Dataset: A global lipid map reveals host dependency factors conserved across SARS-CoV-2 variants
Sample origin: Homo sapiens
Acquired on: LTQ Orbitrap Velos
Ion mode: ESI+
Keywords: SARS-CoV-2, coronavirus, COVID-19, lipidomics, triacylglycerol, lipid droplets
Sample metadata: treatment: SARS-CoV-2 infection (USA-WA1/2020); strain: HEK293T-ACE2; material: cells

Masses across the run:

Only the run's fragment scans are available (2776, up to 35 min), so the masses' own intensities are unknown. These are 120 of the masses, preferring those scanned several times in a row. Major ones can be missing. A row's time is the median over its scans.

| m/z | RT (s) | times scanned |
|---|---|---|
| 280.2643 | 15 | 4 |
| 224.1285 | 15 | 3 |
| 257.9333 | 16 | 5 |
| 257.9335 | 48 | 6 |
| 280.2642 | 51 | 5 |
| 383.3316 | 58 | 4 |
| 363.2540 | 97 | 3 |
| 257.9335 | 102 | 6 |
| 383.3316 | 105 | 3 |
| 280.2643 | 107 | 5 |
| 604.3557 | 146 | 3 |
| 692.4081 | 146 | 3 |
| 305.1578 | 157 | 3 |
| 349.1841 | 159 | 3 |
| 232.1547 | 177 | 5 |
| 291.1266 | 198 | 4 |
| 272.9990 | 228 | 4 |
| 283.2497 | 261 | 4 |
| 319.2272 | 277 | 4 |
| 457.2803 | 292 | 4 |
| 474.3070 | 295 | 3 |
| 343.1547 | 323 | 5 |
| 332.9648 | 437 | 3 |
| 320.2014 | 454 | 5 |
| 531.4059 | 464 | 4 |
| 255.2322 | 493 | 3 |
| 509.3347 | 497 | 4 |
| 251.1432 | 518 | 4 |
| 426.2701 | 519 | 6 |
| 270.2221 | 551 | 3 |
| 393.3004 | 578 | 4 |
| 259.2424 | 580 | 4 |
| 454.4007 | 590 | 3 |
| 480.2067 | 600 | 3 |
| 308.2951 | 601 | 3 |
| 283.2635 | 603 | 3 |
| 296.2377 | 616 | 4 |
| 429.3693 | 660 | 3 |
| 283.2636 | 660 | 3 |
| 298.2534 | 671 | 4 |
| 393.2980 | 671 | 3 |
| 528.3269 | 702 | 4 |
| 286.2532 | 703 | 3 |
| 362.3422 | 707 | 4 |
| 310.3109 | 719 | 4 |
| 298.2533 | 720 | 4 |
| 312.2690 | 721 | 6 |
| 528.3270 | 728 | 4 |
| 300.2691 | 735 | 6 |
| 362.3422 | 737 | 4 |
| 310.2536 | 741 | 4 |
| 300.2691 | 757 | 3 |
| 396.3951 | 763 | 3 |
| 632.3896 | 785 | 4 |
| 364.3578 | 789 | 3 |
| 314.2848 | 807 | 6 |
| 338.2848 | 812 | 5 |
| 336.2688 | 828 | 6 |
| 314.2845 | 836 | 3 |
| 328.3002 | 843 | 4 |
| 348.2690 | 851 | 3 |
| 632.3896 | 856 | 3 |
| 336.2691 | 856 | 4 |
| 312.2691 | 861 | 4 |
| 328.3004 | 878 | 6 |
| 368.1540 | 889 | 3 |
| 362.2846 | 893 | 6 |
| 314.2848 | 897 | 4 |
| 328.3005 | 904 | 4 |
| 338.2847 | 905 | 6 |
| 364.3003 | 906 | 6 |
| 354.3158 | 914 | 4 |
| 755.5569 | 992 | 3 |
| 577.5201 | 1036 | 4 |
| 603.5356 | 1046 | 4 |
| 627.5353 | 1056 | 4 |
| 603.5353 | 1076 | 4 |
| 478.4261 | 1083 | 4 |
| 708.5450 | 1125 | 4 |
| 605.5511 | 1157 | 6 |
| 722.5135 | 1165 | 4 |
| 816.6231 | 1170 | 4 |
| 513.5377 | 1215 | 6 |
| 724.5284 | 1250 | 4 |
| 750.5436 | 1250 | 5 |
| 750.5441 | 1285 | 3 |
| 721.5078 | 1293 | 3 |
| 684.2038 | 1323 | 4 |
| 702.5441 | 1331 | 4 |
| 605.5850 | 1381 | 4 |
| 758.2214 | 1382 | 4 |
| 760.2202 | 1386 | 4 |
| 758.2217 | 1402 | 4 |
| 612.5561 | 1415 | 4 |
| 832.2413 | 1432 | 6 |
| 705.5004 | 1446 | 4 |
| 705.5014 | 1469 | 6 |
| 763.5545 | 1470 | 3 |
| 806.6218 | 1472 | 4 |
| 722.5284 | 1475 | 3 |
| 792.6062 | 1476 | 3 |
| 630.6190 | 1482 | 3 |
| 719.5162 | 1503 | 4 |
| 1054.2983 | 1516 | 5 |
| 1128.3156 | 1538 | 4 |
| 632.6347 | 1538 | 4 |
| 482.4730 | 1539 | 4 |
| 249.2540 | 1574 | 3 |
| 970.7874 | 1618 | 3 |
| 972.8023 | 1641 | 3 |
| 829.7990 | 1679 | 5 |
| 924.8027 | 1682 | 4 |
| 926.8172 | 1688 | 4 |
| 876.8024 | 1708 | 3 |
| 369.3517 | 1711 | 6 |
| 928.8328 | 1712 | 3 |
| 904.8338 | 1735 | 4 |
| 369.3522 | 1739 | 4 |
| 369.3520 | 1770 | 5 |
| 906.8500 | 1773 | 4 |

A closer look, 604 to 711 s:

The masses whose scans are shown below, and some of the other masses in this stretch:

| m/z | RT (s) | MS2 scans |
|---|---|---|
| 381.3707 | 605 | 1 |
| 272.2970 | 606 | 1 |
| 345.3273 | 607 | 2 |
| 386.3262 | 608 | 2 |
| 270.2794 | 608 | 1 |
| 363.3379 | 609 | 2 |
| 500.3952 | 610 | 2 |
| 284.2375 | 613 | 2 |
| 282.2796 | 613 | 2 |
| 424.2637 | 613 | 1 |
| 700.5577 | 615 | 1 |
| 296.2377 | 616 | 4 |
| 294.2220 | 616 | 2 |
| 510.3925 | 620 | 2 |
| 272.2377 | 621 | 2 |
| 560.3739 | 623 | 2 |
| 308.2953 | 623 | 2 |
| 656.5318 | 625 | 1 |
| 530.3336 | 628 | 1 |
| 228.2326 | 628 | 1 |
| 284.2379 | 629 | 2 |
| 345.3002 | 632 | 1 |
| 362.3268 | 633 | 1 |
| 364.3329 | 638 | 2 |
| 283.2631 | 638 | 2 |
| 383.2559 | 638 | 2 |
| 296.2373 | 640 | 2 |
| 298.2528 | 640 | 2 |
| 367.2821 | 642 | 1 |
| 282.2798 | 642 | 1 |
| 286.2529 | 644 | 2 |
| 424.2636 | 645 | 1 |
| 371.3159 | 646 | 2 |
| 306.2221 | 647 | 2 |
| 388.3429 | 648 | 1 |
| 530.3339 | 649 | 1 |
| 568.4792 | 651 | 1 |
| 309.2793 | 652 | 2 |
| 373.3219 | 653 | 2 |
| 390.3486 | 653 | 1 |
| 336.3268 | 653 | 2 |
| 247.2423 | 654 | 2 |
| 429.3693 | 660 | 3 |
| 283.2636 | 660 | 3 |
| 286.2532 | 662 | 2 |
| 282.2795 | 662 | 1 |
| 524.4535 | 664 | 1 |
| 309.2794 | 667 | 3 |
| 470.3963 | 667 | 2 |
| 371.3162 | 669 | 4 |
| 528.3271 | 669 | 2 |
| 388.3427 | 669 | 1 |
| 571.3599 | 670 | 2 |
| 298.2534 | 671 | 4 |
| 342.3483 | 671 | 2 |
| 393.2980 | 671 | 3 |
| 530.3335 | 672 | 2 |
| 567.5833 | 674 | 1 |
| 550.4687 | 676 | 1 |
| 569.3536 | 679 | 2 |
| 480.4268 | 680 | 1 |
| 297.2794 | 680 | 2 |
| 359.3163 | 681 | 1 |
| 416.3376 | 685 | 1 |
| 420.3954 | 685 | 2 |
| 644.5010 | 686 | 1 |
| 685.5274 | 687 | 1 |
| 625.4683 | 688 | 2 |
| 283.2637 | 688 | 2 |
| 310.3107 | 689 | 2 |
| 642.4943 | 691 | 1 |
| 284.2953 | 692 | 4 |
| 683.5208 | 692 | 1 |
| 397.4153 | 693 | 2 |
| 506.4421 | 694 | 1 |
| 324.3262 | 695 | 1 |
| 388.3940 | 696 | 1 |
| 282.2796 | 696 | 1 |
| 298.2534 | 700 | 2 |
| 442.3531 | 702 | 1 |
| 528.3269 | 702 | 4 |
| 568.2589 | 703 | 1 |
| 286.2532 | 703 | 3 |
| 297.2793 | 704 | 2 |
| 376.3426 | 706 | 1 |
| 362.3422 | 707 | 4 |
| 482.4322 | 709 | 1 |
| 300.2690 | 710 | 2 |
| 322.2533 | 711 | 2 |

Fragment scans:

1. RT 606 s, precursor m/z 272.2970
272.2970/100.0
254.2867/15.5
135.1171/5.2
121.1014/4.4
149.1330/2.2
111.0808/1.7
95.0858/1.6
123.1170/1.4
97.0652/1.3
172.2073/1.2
Mass differences fit H2O to 254.2867. Formula: undetermined. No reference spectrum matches.

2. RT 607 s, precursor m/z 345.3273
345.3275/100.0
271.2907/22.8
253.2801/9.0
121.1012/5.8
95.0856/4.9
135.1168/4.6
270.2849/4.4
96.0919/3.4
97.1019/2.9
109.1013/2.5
Fragments with one fitting formula: 135.1168 C10H15+, 121.1012 C9H13+, 109.1013 C8H13+, 97.1019 C7H13+, 95.0856 C7H11+. Formula: undetermined. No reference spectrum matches.

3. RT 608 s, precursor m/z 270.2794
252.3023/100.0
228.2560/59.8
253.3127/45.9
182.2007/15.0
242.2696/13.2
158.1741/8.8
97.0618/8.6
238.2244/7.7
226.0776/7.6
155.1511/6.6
Best ion formula, uncertain: C17H36NO+. A better scan would help confirm this. Much of the strong signal is not assigned to this ion.

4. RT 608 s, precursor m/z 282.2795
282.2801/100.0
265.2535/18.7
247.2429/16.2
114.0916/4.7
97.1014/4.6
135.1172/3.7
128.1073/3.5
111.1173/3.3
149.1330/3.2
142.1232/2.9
Tentatively the lipid FA 18:1 amide (C18H35NO, [M+H]+). Estimated probability 0.61.
Peak formulas, by exact mass:
  97.1014: C7H13+
  111.1173: C8H15+
  114.0916: C6H12NO+
  128.1073: C7H14NO+
  135.1172: C10H15+
  142.1232: C8H16NO+
  149.1330: C11H17+
  247.2429: C18H31+
  265.2535: C18H33O+
  282.2801: precursor

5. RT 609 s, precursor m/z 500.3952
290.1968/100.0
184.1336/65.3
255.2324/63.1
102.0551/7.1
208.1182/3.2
Best ion formula, uncertain: C28H54NO6+. Estimated probability 0.85.
Peak formulas, by exact mass:
  102.0551: C4H8NO2+
  184.1336: C10H18NO2+
  255.2324: C16H31O2+
  290.1968: C14H28NO5+

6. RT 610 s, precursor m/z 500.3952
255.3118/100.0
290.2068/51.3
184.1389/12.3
Best ion formula, uncertain: C28H54NO6+. A better scan would help confirm this. Much of the strong signal is not assigned to this ion.

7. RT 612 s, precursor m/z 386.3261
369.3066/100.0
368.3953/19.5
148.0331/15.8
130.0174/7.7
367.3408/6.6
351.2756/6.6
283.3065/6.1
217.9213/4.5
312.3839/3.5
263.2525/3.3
Best ion formula, uncertain: C22H44NO4+. A better scan would help confirm this. Much of the strong signal is not assigned to this ion.

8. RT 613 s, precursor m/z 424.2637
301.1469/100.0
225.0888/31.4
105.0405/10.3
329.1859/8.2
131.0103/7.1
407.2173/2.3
Ion formula C30H34NO+; adduct and structure open. A better scan would help confirm this. Estimated probability 0.98.
Peak formulas, by exact mass:
  301.1469: C21H19NO+•

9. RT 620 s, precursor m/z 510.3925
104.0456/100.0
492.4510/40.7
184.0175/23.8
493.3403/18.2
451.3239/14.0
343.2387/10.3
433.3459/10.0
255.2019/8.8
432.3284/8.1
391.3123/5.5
Best ion formula, uncertain: C26H57NO6P+.

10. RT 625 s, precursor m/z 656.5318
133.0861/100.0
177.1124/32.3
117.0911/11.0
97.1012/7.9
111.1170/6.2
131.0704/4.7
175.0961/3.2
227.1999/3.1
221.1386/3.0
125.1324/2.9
[M+NH4]+ of C34H70O10; a weak lead is CCCCCCCCCCCCCCCCOCCOCCOCCOCCOCCOCCOCCOCCOCCO or something close to it. Estimated probability 0.62.
Peak formulas, by exact mass:
  97.1012: C7H13+
  111.1170: C8H15+
  117.0911: C6H13O2+
  131.0704: C6H11O3+

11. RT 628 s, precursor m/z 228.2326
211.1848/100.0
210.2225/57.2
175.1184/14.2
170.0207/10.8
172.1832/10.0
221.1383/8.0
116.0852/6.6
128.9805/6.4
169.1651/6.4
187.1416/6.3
Best ion formula, uncertain: C14H30NO+. A better scan would help confirm this. Much of the strong signal is not assigned to this ion.

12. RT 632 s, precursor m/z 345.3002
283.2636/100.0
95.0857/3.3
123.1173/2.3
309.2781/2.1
[M+H]+ of C20H40O4; probably 2-(2-hydroxyethoxy)ethyl hexadecanoate, CCCCCCCCCCCCCCCC(=O)OCCOCCO or a near isomer. Estimated probability 0.75. Likely class: Fatty Acyls.
Peak formulas, by exact mass:
  283.2636: C18H35O2+

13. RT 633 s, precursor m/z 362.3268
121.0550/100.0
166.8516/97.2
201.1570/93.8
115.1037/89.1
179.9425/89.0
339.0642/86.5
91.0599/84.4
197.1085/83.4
Best ion formula, uncertain: C20H44NO4+. A better scan would help confirm this.

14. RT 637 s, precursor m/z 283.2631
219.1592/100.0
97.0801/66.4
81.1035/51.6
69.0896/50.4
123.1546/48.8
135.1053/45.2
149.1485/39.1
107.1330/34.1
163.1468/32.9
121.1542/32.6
Best ion formula, uncertain: C18H35O2+. A better scan would help confirm this. Much of the strong signal is not assigned to this ion.

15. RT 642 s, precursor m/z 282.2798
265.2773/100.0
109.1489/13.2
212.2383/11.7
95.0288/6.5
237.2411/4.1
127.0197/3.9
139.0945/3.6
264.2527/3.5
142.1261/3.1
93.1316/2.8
Ion formula C18H36NO+; adduct and structure open. Estimated probability 0.92.
Peak formulas, by exact mass:
  212.2383: C14H30N+

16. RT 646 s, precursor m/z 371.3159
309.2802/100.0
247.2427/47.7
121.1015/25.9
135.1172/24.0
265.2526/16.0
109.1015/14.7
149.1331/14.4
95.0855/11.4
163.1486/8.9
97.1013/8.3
Likely formula C22H42O4 ([M+H]+, ion C22H43O4+). Estimated probability 1.00. Likely class: Fatty Acyls.
Candidates for C22H42O4 [M+H]+, with the chance of each:
  2-(2-hydroxyethoxy)ethyl (Z)-octadec-9-enoate, CCCCCCCCC=CCCCCCCCC(=O)OCCOCCO: 0.48
  none of these: 0.52
Peak formulas, by exact mass:
  95.0855: C7H11+
  97.1013: C7H13+
  109.1015: C8H13+
  121.1015: C9H13+
  135.1172: C10H15+
  149.1331: C11H17+
  163.1486: C12H19+
  265.2526: C18H33O+
  309.2802: C20H37O2+

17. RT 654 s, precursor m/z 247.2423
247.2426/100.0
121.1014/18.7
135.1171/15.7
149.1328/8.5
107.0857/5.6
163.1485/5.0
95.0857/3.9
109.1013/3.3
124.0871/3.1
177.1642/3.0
Ion formula C18H31+; adduct and structure open. Estimated probability 1.00.
Peak formulas, by exact mass:
  95.0857: C7H11+
  107.0857: C8H11+
  109.1013: C8H13+
  121.1014: C9H13+
  135.1171: C10H15+
  149.1328: C11H17+
  163.1485: C12H19+
  177.1642: C13H21+
  247.2426: precursor

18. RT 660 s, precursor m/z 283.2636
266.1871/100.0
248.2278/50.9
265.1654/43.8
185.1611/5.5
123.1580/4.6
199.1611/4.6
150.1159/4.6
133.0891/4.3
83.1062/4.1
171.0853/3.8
Best ion formula, uncertain: C18H35O2+. Much of the strong signal is not assigned to this ion.

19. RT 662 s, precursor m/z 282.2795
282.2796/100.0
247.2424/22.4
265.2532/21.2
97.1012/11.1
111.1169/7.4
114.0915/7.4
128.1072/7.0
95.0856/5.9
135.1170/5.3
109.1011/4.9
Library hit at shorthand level: FA 18:1 amide | C18H35NO | [M+H]+.
Peak formulas, by exact mass:
  95.0856: C7H11+
  97.1012: C7H13+
  109.1011: C8H13+
  111.1169: C8H15+
  114.0915: C6H12NO+
  128.1072: C7H14NO+
  135.1170: C10H15+
  247.2424: C18H31+
  265.2532: C18H33O+
  282.2796: precursor

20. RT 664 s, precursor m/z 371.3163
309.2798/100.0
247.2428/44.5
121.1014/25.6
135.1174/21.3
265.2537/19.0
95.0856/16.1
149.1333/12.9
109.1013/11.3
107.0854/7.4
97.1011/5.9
Likely formula C22H42O4 ([M+H]+, ion C22H43O4+). Estimated probability 0.99.
Candidates for C22H42O4 [M+H]+, with the chance of each:
  2-(2-hydroxyethoxy)ethyl (Z)-octadec-9-enoate, CCCCCCCCC=CCCCCCCCC(=O)OCCOCCO: 0.48
  none of these: 0.52
Peak formulas, by exact mass:
  95.0856: C7H11+
  97.1011: C7H13+
  107.0854: C8H11+
  109.1013: C8H13+
  121.1014: C9H13+
  135.1174: C10H15+
  149.1333: C11H17+
  265.2537: C18H33O+
  309.2798: C20H37O2+

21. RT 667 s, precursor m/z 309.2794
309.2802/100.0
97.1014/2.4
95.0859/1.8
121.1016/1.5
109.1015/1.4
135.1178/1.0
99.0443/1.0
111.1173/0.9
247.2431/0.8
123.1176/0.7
Ion formula C20H37O2+; adduct and structure open. Estimated probability 1.00.
Peak formulas, by exact mass:
  95.0859: C7H11+
  97.1014: C7H13+
  99.0443: C5H7O2+
  109.1015: C8H13+
  111.1173: C8H15+
  121.1016: C9H13+
  123.1176: C9H15+
  135.1178: C10H15+
  247.2431: C18H31+
  309.2802: precursor

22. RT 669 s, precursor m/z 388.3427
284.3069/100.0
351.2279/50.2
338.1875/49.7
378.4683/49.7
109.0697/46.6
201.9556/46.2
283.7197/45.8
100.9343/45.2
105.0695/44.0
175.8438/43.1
Best ion formula, uncertain: C22H46NO4+.

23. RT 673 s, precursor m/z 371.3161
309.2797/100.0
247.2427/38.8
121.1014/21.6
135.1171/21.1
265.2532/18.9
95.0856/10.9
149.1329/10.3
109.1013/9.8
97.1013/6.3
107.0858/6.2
Likely formula C22H42O4 ([M+H]+, ion C22H43O4+). Estimated probability 1.00.
Candidates for C22H42O4 [M+H]+, with the chance of each:
  2-(2-hydroxyethoxy)ethyl (Z)-octadec-9-enoate, CCCCCCCCC=CCCCCCCCC(=O)OCCOCCO: 0.48
  none of these: 0.52
Peak formulas, by exact mass:
  95.0856: C7H11+
  97.1013: C7H13+
  107.0858: C8H11+
  109.1013: C8H13+
  121.1014: C9H13+
  135.1171: C10H15+
  149.1329: C11H17+
  265.2532: C18H33O+
  309.2797: C20H37O2+

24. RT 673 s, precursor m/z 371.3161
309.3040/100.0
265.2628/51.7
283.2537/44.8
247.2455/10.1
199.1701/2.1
Ion formula C22H43O4+; adduct and structure open. A better scan would help confirm this. Much of the strong signal is not assigned to this ion.

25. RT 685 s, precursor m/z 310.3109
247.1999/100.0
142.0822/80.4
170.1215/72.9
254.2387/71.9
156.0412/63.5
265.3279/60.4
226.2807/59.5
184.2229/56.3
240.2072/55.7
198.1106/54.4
Ion formula C20H40NO+; adduct and structure open. A better scan would help confirm this. Much of the strong signal is not assigned to this ion.

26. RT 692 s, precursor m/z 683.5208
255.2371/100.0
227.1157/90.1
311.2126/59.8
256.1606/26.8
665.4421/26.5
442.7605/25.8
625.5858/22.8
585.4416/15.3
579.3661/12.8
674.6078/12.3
Ion formula C38H71N2O8+; adduct and structure open. This ion alone may not settle the call.

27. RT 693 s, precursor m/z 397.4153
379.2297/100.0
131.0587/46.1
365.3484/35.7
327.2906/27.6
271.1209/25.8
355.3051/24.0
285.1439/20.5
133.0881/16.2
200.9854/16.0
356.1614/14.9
Best ion formula, uncertain: C25H53N2O+. A better scan would help confirm this. Much of the strong signal is not assigned to this ion.

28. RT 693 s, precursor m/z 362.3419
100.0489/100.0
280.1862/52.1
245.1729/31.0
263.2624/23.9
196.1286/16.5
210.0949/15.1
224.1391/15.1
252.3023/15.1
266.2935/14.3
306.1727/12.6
Best ion formula, uncertain: C24H44NO+. A better scan would help confirm this. Much of the strong signal is not assigned to this ion.

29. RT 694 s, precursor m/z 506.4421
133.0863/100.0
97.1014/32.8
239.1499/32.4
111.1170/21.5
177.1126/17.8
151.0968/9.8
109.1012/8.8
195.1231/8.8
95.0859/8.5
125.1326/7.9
[M+NH4]+ of C28H56O6; a weak lead is CCCCCCCCC=CCCCCCCCCOCCOCCOCCOCCOCCO or something close to it. Estimated probability 0.66.
Peak formulas, by exact mass:
  95.0859: C7H11+
  97.1014: C7H13+
  109.1012: C8H13+
  111.1170: C8H15+
  125.1326: C9H17+
  151.0968: C6H15O4+
  195.1231: C8H19O5+
  239.1499: C10H23O6+

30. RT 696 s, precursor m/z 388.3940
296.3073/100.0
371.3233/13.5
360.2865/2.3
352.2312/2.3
Best ion formula, uncertain: C27H50N+.

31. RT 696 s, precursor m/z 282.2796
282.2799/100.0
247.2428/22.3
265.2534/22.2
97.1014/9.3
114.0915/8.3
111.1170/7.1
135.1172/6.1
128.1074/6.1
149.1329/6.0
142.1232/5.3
Lipid FA 18:1 amide (C18H35NO, [M+H]+), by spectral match.
Peak formulas, by exact mass:
  97.1014: C7H13+
  111.1170: C8H15+
  114.0915: C6H12NO+
  128.1074: C7H14NO+
  135.1172: C10H15+
  142.1232: C8H16NO+
  149.1329: C11H17+
  247.2428: C18H31+
  265.2534: C18H33O+
  282.2799: precursor

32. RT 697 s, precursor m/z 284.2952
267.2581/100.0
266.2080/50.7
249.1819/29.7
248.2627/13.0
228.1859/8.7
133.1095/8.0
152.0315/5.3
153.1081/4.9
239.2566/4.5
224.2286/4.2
Best ion formula, uncertain: C18H38NO+.

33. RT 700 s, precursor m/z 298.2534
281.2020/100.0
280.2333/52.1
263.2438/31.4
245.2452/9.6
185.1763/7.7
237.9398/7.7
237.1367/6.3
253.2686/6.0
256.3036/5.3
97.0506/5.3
Ion formula C21H32N+; adduct and structure open. A better scan would help confirm this. Much of the strong signal is not assigned to this ion.

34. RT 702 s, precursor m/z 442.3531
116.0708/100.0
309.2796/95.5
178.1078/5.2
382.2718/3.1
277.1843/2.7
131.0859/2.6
Likely formula C25H47NO5 ([M+H]+, ion C25H48NO5+). Estimated probability 0.74.
Peak formulas, by exact mass:
  116.0708: C5H10NO2+
  178.1078: C7H16NO4+
  309.2796: C20H37O2+

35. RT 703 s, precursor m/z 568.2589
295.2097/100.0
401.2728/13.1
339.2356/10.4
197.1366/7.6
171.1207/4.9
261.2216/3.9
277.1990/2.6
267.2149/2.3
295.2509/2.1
Formula candidates: C28H42NO9S+, score 0.14. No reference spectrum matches.

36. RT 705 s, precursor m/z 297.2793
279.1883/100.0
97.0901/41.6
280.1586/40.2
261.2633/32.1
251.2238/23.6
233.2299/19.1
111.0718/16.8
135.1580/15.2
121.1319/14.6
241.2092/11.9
Ion formula C19H37O2+; adduct and structure open. May be an in-source fragment. Much of the strong signal is not assigned to this ion.

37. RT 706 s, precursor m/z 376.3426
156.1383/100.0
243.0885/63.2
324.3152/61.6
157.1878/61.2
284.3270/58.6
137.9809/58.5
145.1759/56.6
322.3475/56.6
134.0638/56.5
Ion formula C21H46NO4+; adduct and structure open.

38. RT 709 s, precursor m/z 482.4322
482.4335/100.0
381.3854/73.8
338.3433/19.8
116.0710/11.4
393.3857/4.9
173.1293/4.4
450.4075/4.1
Best ion formula, uncertain: C28H56N3O3+. Estimated probability 0.60.
Peak formulas, by exact mass:
  116.0710: C5H10NO2+
  173.1293: C8H17N2O2+
  338.3433: C22H44NO+
  381.3854: C24H49N2O+
  393.3857: C25H49N2O+
  450.4075: C27H52N3O2+
  482.4335: precursor

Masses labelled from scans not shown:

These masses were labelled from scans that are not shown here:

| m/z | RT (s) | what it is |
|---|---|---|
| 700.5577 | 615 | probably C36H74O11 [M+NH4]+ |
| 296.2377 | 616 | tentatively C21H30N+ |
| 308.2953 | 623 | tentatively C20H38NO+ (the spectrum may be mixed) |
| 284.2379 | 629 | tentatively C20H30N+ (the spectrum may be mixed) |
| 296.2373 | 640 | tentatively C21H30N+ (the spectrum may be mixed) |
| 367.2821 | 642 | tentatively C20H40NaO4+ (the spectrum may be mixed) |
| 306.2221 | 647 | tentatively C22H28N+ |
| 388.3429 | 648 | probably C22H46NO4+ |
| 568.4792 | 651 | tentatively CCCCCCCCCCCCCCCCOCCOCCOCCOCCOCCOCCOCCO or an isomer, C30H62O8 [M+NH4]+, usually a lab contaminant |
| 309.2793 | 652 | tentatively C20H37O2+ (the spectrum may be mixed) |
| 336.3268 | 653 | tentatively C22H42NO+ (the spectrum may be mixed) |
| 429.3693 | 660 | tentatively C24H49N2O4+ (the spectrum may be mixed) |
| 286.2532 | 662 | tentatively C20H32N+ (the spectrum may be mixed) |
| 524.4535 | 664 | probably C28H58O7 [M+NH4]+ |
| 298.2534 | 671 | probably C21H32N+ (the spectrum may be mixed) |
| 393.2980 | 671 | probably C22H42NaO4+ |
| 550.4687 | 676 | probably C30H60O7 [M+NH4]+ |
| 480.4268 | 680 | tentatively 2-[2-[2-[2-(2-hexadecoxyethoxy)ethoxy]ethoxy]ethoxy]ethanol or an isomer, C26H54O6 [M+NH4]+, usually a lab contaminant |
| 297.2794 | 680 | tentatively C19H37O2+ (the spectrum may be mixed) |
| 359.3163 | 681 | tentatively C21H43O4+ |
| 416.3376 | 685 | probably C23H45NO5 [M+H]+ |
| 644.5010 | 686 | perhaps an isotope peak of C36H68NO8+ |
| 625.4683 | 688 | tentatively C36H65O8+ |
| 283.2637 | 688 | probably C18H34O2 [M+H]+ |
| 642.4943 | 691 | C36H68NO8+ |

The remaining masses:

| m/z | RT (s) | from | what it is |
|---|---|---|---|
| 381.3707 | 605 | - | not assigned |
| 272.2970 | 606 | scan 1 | not assigned |
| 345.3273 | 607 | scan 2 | not assigned |
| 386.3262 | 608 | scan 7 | tentatively C22H44NO4+ (the spectrum may be mixed) |
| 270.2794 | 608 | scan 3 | tentatively C17H36NO+ (the spectrum may be mixed) |
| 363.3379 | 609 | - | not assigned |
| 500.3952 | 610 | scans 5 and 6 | tentatively C28H54NO6+ |
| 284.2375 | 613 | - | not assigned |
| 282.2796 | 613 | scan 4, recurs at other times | tentatively FA 18:1 amide, C18H35NO [M+H]+, usually a lab contaminant (perhaps background, or a peak's tail) |
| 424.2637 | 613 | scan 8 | probably C30H34NO+ |
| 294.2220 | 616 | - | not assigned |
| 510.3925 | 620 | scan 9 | tentatively C26H57NO6P+ |
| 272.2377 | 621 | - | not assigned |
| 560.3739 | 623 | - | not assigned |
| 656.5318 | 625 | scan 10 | tentatively CCCCCCCCCCCCCCCCOCCOCCOCCOCCOCCOCCOCCOCCOCCO or an isomer, C34H70O10 [M+NH4]+, usually a lab contaminant |
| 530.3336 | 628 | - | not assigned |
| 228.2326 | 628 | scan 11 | tentatively C14H30NO+ (the spectrum may be mixed) |
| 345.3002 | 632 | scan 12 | likely 2-(2-hydroxyethoxy)ethyl hexadecanoate or an isomer, C20H40O4 [M+H]+, usually a lab contaminant |
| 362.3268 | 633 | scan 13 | tentatively C20H44NO4+ |
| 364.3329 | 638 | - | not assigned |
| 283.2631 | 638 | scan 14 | tentatively C18H35O2+ (the spectrum may be mixed) |
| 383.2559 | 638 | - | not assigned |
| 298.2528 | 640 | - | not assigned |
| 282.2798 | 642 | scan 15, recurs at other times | C18H36NO+ (perhaps background, or a peak's tail) |
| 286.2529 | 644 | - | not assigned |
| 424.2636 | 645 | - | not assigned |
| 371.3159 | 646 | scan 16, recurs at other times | probably C22H42O4 [M+H]+ (perhaps background, or a peak's tail) |
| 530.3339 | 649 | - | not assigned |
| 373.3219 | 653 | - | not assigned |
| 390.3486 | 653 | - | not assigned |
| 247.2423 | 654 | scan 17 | C18H31+ |
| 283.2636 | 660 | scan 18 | tentatively C18H35O2+ (the spectrum may be mixed) |
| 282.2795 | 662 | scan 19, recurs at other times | putatively FA 18:1 amide, C18H35NO [M+H]+, usually a lab contaminant (perhaps background, or a peak's tail) |
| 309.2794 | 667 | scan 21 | C20H37O2+ |
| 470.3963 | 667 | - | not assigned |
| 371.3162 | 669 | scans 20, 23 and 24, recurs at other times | probably C22H42O4 [M+H]+ (perhaps background, or a peak's tail) |
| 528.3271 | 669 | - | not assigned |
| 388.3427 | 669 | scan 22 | tentatively C22H46NO4+ |
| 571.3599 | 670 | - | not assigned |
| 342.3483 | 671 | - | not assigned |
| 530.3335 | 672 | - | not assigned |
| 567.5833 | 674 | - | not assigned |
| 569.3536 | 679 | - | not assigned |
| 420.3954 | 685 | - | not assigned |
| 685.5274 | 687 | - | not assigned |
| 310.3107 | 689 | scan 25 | probably C20H40NO+ (the spectrum may be mixed) |
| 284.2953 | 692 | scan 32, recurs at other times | tentatively C18H38NO+ (perhaps background, or a peak's tail) |
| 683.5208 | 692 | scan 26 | probably C38H71N2O8+ |
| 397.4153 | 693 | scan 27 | tentatively C25H53N2O+ (the spectrum may be mixed) |
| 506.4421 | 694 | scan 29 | tentatively CCCCCCCCC=CCCCCCCCCOCCOCCOCCOCCOCCO or an isomer, C28H56O6 [M+NH4]+, usually a lab contaminant |
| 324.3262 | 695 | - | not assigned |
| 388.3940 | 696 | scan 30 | tentatively C27H50N+ |
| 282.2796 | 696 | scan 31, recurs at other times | putatively FA 18:1 amide, C18H35NO [M+H]+, usually a lab contaminant (perhaps background, or a peak's tail) |
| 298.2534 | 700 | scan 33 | probably C21H32N+ (the spectrum may be mixed) |
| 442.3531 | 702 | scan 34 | probably C25H47NO5 [M+H]+ |
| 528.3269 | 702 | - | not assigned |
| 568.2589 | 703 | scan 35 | not assigned |
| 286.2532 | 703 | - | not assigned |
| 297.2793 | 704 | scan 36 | probably C19H37O2+ (the spectrum may be mixed) |
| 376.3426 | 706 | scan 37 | probably C21H46NO4+ |
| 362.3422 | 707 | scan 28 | tentatively C24H44NO+ (the spectrum may be mixed) |
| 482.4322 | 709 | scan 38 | tentatively C28H56N3O3+ |
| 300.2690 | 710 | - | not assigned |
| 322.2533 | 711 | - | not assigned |